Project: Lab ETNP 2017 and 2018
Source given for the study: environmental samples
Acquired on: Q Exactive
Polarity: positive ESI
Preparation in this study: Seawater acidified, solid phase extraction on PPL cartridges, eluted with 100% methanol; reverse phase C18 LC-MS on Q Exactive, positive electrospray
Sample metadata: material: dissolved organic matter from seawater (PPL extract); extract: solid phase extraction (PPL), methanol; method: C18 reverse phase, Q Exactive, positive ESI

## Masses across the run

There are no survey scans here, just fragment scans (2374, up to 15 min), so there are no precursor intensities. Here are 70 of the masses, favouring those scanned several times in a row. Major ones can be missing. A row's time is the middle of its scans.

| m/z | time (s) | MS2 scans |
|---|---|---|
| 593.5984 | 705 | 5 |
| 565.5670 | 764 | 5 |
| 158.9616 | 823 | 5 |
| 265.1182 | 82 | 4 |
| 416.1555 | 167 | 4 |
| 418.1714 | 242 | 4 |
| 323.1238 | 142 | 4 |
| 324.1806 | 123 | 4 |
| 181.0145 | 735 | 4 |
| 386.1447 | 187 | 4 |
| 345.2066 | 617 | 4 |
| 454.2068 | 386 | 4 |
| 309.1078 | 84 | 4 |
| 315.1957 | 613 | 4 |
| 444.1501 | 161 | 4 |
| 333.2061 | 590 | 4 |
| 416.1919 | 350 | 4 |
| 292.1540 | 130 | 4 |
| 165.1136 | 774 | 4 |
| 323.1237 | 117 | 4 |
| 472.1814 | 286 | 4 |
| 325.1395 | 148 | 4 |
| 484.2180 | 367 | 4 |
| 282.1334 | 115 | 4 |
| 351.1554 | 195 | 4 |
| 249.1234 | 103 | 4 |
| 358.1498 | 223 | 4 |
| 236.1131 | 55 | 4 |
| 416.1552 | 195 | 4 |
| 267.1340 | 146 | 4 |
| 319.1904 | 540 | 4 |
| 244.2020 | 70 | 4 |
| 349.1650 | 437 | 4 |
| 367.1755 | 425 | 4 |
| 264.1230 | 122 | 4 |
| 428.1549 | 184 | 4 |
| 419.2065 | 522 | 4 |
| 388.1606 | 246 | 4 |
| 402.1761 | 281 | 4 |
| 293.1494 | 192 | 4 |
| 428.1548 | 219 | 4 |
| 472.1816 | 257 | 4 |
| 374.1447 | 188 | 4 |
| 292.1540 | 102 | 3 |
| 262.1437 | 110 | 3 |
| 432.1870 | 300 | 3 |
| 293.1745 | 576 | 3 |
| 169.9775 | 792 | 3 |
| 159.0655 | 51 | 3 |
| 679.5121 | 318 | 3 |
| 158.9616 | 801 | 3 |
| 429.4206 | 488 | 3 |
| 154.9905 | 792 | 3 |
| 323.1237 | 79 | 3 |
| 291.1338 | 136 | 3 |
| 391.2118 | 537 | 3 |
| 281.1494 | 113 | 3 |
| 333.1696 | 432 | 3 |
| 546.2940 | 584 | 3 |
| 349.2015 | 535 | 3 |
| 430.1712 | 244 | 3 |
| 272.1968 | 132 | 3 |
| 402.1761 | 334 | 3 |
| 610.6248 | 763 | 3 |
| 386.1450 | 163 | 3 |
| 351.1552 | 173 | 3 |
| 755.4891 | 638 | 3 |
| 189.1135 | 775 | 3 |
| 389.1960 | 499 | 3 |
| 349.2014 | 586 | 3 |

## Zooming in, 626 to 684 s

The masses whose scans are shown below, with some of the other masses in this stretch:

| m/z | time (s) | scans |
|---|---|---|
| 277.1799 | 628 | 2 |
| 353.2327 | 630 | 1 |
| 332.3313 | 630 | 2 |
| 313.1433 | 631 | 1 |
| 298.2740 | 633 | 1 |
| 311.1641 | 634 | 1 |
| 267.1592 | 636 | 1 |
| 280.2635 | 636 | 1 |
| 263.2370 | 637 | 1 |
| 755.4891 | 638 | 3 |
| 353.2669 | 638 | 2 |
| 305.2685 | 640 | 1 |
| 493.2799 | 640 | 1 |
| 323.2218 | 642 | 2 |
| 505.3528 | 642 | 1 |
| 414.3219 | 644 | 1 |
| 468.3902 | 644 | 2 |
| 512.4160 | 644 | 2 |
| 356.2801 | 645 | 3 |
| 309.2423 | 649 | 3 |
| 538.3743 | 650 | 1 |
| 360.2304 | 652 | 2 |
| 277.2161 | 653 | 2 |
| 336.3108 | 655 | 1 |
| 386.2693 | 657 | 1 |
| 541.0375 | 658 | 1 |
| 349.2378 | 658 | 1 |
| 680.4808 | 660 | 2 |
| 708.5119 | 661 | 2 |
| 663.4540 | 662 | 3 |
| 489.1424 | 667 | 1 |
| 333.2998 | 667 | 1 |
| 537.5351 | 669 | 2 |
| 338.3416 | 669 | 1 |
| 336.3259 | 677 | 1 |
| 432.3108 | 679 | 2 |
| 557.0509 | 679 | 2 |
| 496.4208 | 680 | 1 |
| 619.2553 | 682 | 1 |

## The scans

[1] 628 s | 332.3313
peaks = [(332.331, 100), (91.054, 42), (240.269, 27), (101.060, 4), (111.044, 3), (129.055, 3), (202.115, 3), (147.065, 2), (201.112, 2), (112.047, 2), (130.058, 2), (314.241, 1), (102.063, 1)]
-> Benzyl-dimethyl-tetradecylammonium, CCCCCCCCCCCCCC[N+](C)(C)Cc1ccccc1 or a close isomer (C23H42N, [M]+). Estimated probability 0.96. Likely class: Benzene and substituted derivatives.
Peak formulas, by exact mass:
  91.054 = C7H7+
  240.269 = C16H34N+ loss of C7H8
  332.331 = C23H42N+ precursor

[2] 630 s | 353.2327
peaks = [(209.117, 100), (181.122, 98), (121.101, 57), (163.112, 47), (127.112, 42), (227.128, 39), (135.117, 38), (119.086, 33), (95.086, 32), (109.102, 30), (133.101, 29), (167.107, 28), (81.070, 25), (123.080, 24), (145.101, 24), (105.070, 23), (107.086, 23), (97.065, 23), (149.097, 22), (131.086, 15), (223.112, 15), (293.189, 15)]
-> Best ion formula, uncertain: C20H33O5+. Estimated probability 0.72.
Peak formulas, by exact mass:
  81.070 = C6H9+
  95.086 = C7H11+
  97.065 = C6H9O+
  105.070 = C8H9+
  107.086 = C8H11+
  109.102 = C8H13+
  119.086 = C9H11+
  121.101 = C9H13+
  123.080 = C8H11O+
  127.112 = C8H15O+
  131.086 = C10H11+
  133.101 = C10H13+
  135.117 = C10H15+
  145.101 = C11H13+
  149.097 = C10H13O+
  163.112 = C11H15O+
  167.107 = C10H15O2+
  181.122 = C11H17O2+
  209.117 = C12H17O3+
  227.128 = C12H19O4+

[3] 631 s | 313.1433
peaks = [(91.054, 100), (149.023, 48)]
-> Benzyl butyl phthalate, CCCCOC(=O)c1ccccc1C(=O)OCc1ccccc1 or a close isomer (C19H20O4, [M+H]+). Estimated probability 0.93. Likely class: Benzene and substituted derivatives.
Peak formulas, by exact mass:
  91.054 = C7H7+
  149.023 = C8H5O3+

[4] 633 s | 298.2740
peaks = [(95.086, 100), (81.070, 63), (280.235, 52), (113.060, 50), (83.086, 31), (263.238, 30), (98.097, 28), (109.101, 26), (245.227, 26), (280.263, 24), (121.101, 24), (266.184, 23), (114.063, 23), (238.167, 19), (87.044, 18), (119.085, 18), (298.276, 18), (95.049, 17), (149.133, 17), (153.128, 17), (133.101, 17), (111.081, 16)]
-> Ion formula C18H36NO2+; adduct and structure open. Estimated probability 0.99.
Peak formulas, by exact mass:
  81.070 = C6H9+
  83.086 = C6H11+
  87.044 = C4H7O2+
  95.049 = C6H7O+
  95.086 = C7H11+
  98.097 = C6H12N+
  109.101 = C8H13+
  111.081 = C7H11O+
  113.060 = C6H9O2+
  119.085 = C9H11+
  121.101 = C9H13+
  133.101 = C10H13+
  149.133 = C11H17+
  153.128 = C10H17O+
  245.227 = C18H29+ loss of 2 H2O + NH3
  263.238 = C18H31O+ loss of H2O + NH3
  280.263 = C18H34NO+ loss of H2O
  298.276 = C18H36NO2+ precursor
Ranked candidates for C18H35NO2 [M+H]+:
  15% 12-aminooctadec-9-enoic acid, CCCCCCC(N)CC=CCCCCCCCC(=O)O
  4% 18-aminooctadec-2-enoic acid, NCCCCCCCCCCCCCCCC=CC(=O)O
  81% other

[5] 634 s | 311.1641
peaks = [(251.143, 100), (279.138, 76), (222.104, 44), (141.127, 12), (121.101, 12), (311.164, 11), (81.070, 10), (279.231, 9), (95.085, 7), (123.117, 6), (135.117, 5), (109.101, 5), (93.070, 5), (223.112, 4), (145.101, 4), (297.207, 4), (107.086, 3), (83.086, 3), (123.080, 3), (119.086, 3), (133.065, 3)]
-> Ion formula C20H23O3+; adduct and structure open. Estimated probability 0.99.
Peak formulas, by exact mass:
  81.070 = C6H9+
  93.070 = C7H9+
  95.085 = C7H11+
  109.101 = C8H13+
  121.101 = C9H13+
  123.117 = C9H15+
  135.117 = C10H15+
  141.127 = C9H17O+
  145.101 = C11H13+
  222.104 = C16H14O+•
  223.112 = C16H15O+ loss of C4H8O2
  251.143 = C18H19O+ loss of C2H4O2
  279.138 = C19H19O2+ loss of CH4O
  311.164 = C20H23O3+ precursor

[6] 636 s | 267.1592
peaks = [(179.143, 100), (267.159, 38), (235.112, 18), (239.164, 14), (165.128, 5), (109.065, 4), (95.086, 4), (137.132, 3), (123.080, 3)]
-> Ion formula C15H23O4+; adduct and structure open. Estimated probability 0.99.
Peak formulas, by exact mass:
  95.086 = C7H11+
  109.065 = C7H9O+
  165.128 = C11H17O+
  179.143 = C12H19O+ loss of C3H4O3
  239.164 = C14H23O3+ loss of CO
  267.159 = C15H23O4+ precursor

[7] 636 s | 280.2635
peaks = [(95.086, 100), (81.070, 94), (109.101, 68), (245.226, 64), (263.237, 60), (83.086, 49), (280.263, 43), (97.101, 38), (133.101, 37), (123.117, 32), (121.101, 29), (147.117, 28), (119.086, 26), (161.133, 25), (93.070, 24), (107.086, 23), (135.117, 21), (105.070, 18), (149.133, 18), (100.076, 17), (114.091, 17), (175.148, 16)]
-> Ion formula C18H34NO+; adduct and structure open. Estimated probability 0.99. Likely class: Fatty Acyls.
Peak formulas, by exact mass:
  81.070 = C6H9+
  83.086 = C6H11+
  93.070 = C7H9+
  95.086 = C7H11+
  97.101 = C7H13+
  100.076 = C5H10NO+
  105.070 = C8H9+
  107.086 = C8H11+
  109.101 = C8H13+
  114.091 = C6H12NO+
  119.086 = C9H11+
  121.101 = C9H13+
  123.117 = C9H15+
  133.101 = C10H13+
  135.117 = C10H15+
  147.117 = C11H15+
  149.133 = C11H17+
  245.226 = C18H29+ loss of H2O + NH3
  263.237 = C18H31O+ loss of NH3
  280.263 = C18H34NO+ precursor

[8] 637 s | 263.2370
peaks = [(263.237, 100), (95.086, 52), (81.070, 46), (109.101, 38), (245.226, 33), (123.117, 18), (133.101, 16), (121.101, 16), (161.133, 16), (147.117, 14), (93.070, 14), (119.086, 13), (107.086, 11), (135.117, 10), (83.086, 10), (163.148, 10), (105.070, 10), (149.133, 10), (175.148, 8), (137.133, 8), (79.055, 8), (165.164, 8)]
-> Ion formula C18H31O+; adduct and structure open. Estimated probability 1.00. Likely class: Fatty Acyls.
Peak formulas, by exact mass:
  79.055 = C6H7+
  81.070 = C6H9+
  83.086 = C6H11+
  93.070 = C7H9+
  95.086 = C7H11+
  105.070 = C8H9+
  107.086 = C8H11+
  109.101 = C8H13+
  119.086 = C9H11+
  121.101 = C9H13+
  123.117 = C9H15+
  133.101 = C10H13+
  135.117 = C10H15+
  137.133 = C10H17+
  147.117 = C11H15+
  149.133 = C11H17+
  161.133 = C12H17+
  163.148 = C12H19+
  165.164 = C12H21+ loss of C6H10O
  175.148 = C13H19+ loss of C5H12O
  245.226 = C18H29+ loss of H2O
  263.237 = C18H31O+ precursor

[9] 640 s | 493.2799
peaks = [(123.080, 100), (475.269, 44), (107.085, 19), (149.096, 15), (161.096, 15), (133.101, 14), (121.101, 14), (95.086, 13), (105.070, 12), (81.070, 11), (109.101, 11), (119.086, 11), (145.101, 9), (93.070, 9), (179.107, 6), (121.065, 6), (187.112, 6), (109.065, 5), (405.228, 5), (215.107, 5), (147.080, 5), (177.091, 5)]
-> Ion formula C27H41O8+; adduct and structure open. Estimated probability 1.00.
Peak formulas, by exact mass:
  81.070 = C6H9+
  93.070 = C7H9+
  95.086 = C7H11+
  105.070 = C8H9+
  107.085 = C8H11+
  109.065 = C7H9O+
  109.101 = C8H13+
  119.086 = C9H11+
  121.065 = C8H9O+
  121.101 = C9H13+
  123.080 = C8H11O+
  133.101 = C10H13+
  145.101 = C11H13+
  147.080 = C10H11O+
  149.096 = C10H13O+
  161.096 = C11H13O+
  177.091 = C11H13O2+
  179.107 = C11H15O2+
  187.112 = C13H15O+
  215.107 = C14H15O2+
  405.228 = C23H33O6+ loss of C4H8O2
  475.269 = C27H39O7+ loss of H2O

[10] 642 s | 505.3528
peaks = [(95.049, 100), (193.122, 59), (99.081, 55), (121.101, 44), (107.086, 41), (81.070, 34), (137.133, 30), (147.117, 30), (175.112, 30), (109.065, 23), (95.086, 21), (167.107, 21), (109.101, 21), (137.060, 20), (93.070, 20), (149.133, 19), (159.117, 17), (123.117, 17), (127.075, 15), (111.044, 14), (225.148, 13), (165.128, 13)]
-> Ion formula C30H49O6+; adduct and structure open. Estimated probability 1.00.
Peak formulas, by exact mass:
  81.070 = C6H9+
  93.070 = C7H9+
  95.049 = C6H7O+
  95.086 = C7H11+
  99.081 = C6H11O+
  107.086 = C8H11+
  109.065 = C7H9O+
  109.101 = C8H13+
  111.044 = C6H7O2+
  121.101 = C9H13+
  123.117 = C9H15+
  127.075 = C7H11O2+
  137.060 = C8H9O2+
  137.133 = C10H17+
  147.117 = C11H15+
  149.133 = C11H17+
  159.117 = C12H15+
  165.128 = C11H17O+
  167.107 = C10H15O2+
  175.112 = C12H15O+
  193.122 = C12H17O2+
  225.148 = C13H21O3+

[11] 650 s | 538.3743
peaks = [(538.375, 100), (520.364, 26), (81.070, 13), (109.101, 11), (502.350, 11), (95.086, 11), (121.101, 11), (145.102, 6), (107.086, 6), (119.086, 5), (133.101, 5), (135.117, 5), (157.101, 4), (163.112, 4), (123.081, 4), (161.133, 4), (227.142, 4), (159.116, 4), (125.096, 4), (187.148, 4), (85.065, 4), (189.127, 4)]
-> Ion C30H52NO7+, likely [M+H]+ of C30H51NO7; structure open. Estimated probability 0.83.
Peak formulas, by exact mass:
  81.070 = C6H9+
  85.065 = C5H9O+
  95.086 = C7H11+
  107.086 = C8H11+
  109.101 = C8H13+
  119.086 = C9H11+
  121.101 = C9H13+
  123.081 = C8H11O+
  125.096 = C8H13O+
  133.101 = C10H13+
  135.117 = C10H15+
  145.102 = C11H13+
  157.101 = C12H13+
  159.116 = C12H15+
  161.133 = C12H17+
  163.112 = C11H15O+
  187.148 = C14H19+
  189.127 = C13H17O+
  227.142 = C16H19O+
  520.364 = C30H50NO6+ loss of H2O
  538.375 = C30H52NO7+ precursor

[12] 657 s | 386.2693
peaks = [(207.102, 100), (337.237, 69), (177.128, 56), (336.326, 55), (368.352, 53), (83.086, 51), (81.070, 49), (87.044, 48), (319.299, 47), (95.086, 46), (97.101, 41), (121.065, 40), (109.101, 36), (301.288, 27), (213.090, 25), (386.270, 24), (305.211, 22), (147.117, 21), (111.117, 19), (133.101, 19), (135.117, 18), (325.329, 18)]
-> Best ion formula, uncertain: C24H36NO3+. Estimated probability 0.68.
Peak formulas, by exact mass:
  81.070 = C6H9+
  83.086 = C6H11+
  87.044 = C4H7O2+
  95.086 = C7H11+
  97.101 = C7H13+
  109.101 = C8H13+
  111.117 = C8H15+
  121.065 = C8H9O+
  133.101 = C10H13+
  135.117 = C10H15+
  147.117 = C11H15+
  177.128 = C12H17O+
  207.102 = C12H15O3+
  213.090 = C14H13O2+
  305.211 = C19H29O3+ loss of C5H7N
  386.270 = C24H36NO3+ precursor

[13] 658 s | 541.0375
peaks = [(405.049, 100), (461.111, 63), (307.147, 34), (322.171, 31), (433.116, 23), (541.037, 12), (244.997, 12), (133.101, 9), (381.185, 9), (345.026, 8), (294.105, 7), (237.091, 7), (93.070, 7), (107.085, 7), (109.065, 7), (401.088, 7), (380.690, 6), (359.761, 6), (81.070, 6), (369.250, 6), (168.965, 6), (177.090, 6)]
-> Ion C27H27Br2O2+, likely [M+H]+ of C27H26Br2O2; structure open. Estimated probability 0.93.
Peak formulas, by exact mass:
  81.070 = C6H9+
  93.070 = C7H9+
  107.085 = C8H11+
  109.065 = C7H9O+
  133.101 = C10H13+
  168.965 = C7H6Br+
  177.090 = C11H13O2+
  237.091 = C16H13O2+
  244.997 = C13H10Br+
  345.026 = C21H14Br+
  401.088 = C25H22Br+
  405.049 = C23H18BrO2+
  433.116 = C26H26BrO+
  461.111 = C27H26BrO2+ loss of HBr
  541.037 = C27H27Br2O2+ precursor

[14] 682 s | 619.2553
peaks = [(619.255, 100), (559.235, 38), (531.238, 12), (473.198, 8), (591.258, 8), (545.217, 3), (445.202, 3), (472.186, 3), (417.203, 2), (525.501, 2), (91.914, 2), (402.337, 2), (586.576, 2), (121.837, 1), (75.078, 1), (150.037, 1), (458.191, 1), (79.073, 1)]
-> Ion C36H35N4O6+, likely [M+H]+ of C36H34N4O6; structure open. Estimated probability 0.95. Likely class: Tetrapyrroles and derivatives.
Peak formulas, by exact mass:
  472.186 = C27H26N3O5+
  473.198 = C30H25N4O2+
  531.238 = C33H31N4O3+ loss of C3H4O3
  545.217 = C33H29N4O4+ loss of C3H6O2
  559.235 = C34H31N4O4+ loss of C2H4O2
  591.258 = C35H35N4O5+ loss of CO
  619.255 = C36H35N4O6+ precursor

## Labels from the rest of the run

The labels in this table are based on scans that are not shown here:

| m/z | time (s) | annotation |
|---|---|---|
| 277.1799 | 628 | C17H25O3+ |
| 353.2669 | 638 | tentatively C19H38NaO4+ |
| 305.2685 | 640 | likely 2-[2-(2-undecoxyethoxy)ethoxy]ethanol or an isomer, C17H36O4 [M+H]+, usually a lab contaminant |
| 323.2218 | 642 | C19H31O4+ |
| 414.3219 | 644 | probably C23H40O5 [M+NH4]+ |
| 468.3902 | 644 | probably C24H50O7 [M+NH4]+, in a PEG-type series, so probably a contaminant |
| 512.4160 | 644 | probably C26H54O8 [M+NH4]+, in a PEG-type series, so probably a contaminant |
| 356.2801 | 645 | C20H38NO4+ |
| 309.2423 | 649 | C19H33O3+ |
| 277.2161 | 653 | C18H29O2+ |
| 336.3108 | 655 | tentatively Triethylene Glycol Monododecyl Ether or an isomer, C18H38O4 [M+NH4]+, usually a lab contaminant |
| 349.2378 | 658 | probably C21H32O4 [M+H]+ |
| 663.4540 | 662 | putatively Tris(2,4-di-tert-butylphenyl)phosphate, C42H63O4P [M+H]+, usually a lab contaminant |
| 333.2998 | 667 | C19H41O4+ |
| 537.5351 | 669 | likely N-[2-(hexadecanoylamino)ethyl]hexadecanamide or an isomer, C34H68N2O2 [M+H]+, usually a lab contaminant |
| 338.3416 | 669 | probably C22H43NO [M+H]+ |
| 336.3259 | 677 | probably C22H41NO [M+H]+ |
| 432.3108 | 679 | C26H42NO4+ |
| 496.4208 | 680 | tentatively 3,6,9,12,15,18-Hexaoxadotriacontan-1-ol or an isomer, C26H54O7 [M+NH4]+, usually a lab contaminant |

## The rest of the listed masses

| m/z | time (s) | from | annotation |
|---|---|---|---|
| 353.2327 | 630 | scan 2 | tentatively C20H33O5+ |
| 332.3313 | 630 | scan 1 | Benzyl-dimethyl-tetradecylammonium or an isomer, C23H42N [M]+, usually a lab contaminant |
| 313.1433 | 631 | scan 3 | Benzyl butyl phthalate or an isomer, C19H20O4 [M+H]+, usually a lab contaminant |
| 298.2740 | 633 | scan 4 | C18H36NO2+ |
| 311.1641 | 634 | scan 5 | C20H23O3+ |
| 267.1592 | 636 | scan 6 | C15H23O4+ |
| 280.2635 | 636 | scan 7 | C18H34NO+ |
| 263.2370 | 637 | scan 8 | C18H31O+ |
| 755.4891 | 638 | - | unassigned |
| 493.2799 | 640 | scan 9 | C27H41O8+ |
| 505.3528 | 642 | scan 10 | C30H49O6+ |
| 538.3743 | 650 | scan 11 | probably C30H51NO7 [M+H]+ |
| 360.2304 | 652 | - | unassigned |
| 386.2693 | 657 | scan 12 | tentatively C24H36NO3+ |
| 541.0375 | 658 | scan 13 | probably C27H26Br2O2 [M+H]+ |
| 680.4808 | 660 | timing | probably [M+NH4]+ of the molecule that gives 663.4540 (putatively Tris(2,4-di-tert-butylphenyl)phosphate), usually a lab contaminant |
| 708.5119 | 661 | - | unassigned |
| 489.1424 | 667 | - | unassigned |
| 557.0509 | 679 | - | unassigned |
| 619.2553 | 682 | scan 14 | probably C36H34N4O6 [M+H]+ |

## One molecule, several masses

- At 662 s, 2 masses probably come from one molecule, putatively Tris(2,4-di-tert-butylphenyl)phosphate (C42H63O4P), usually a lab contaminant: 663.4540 [M+H]+ and 680.4808 [M+NH4]+.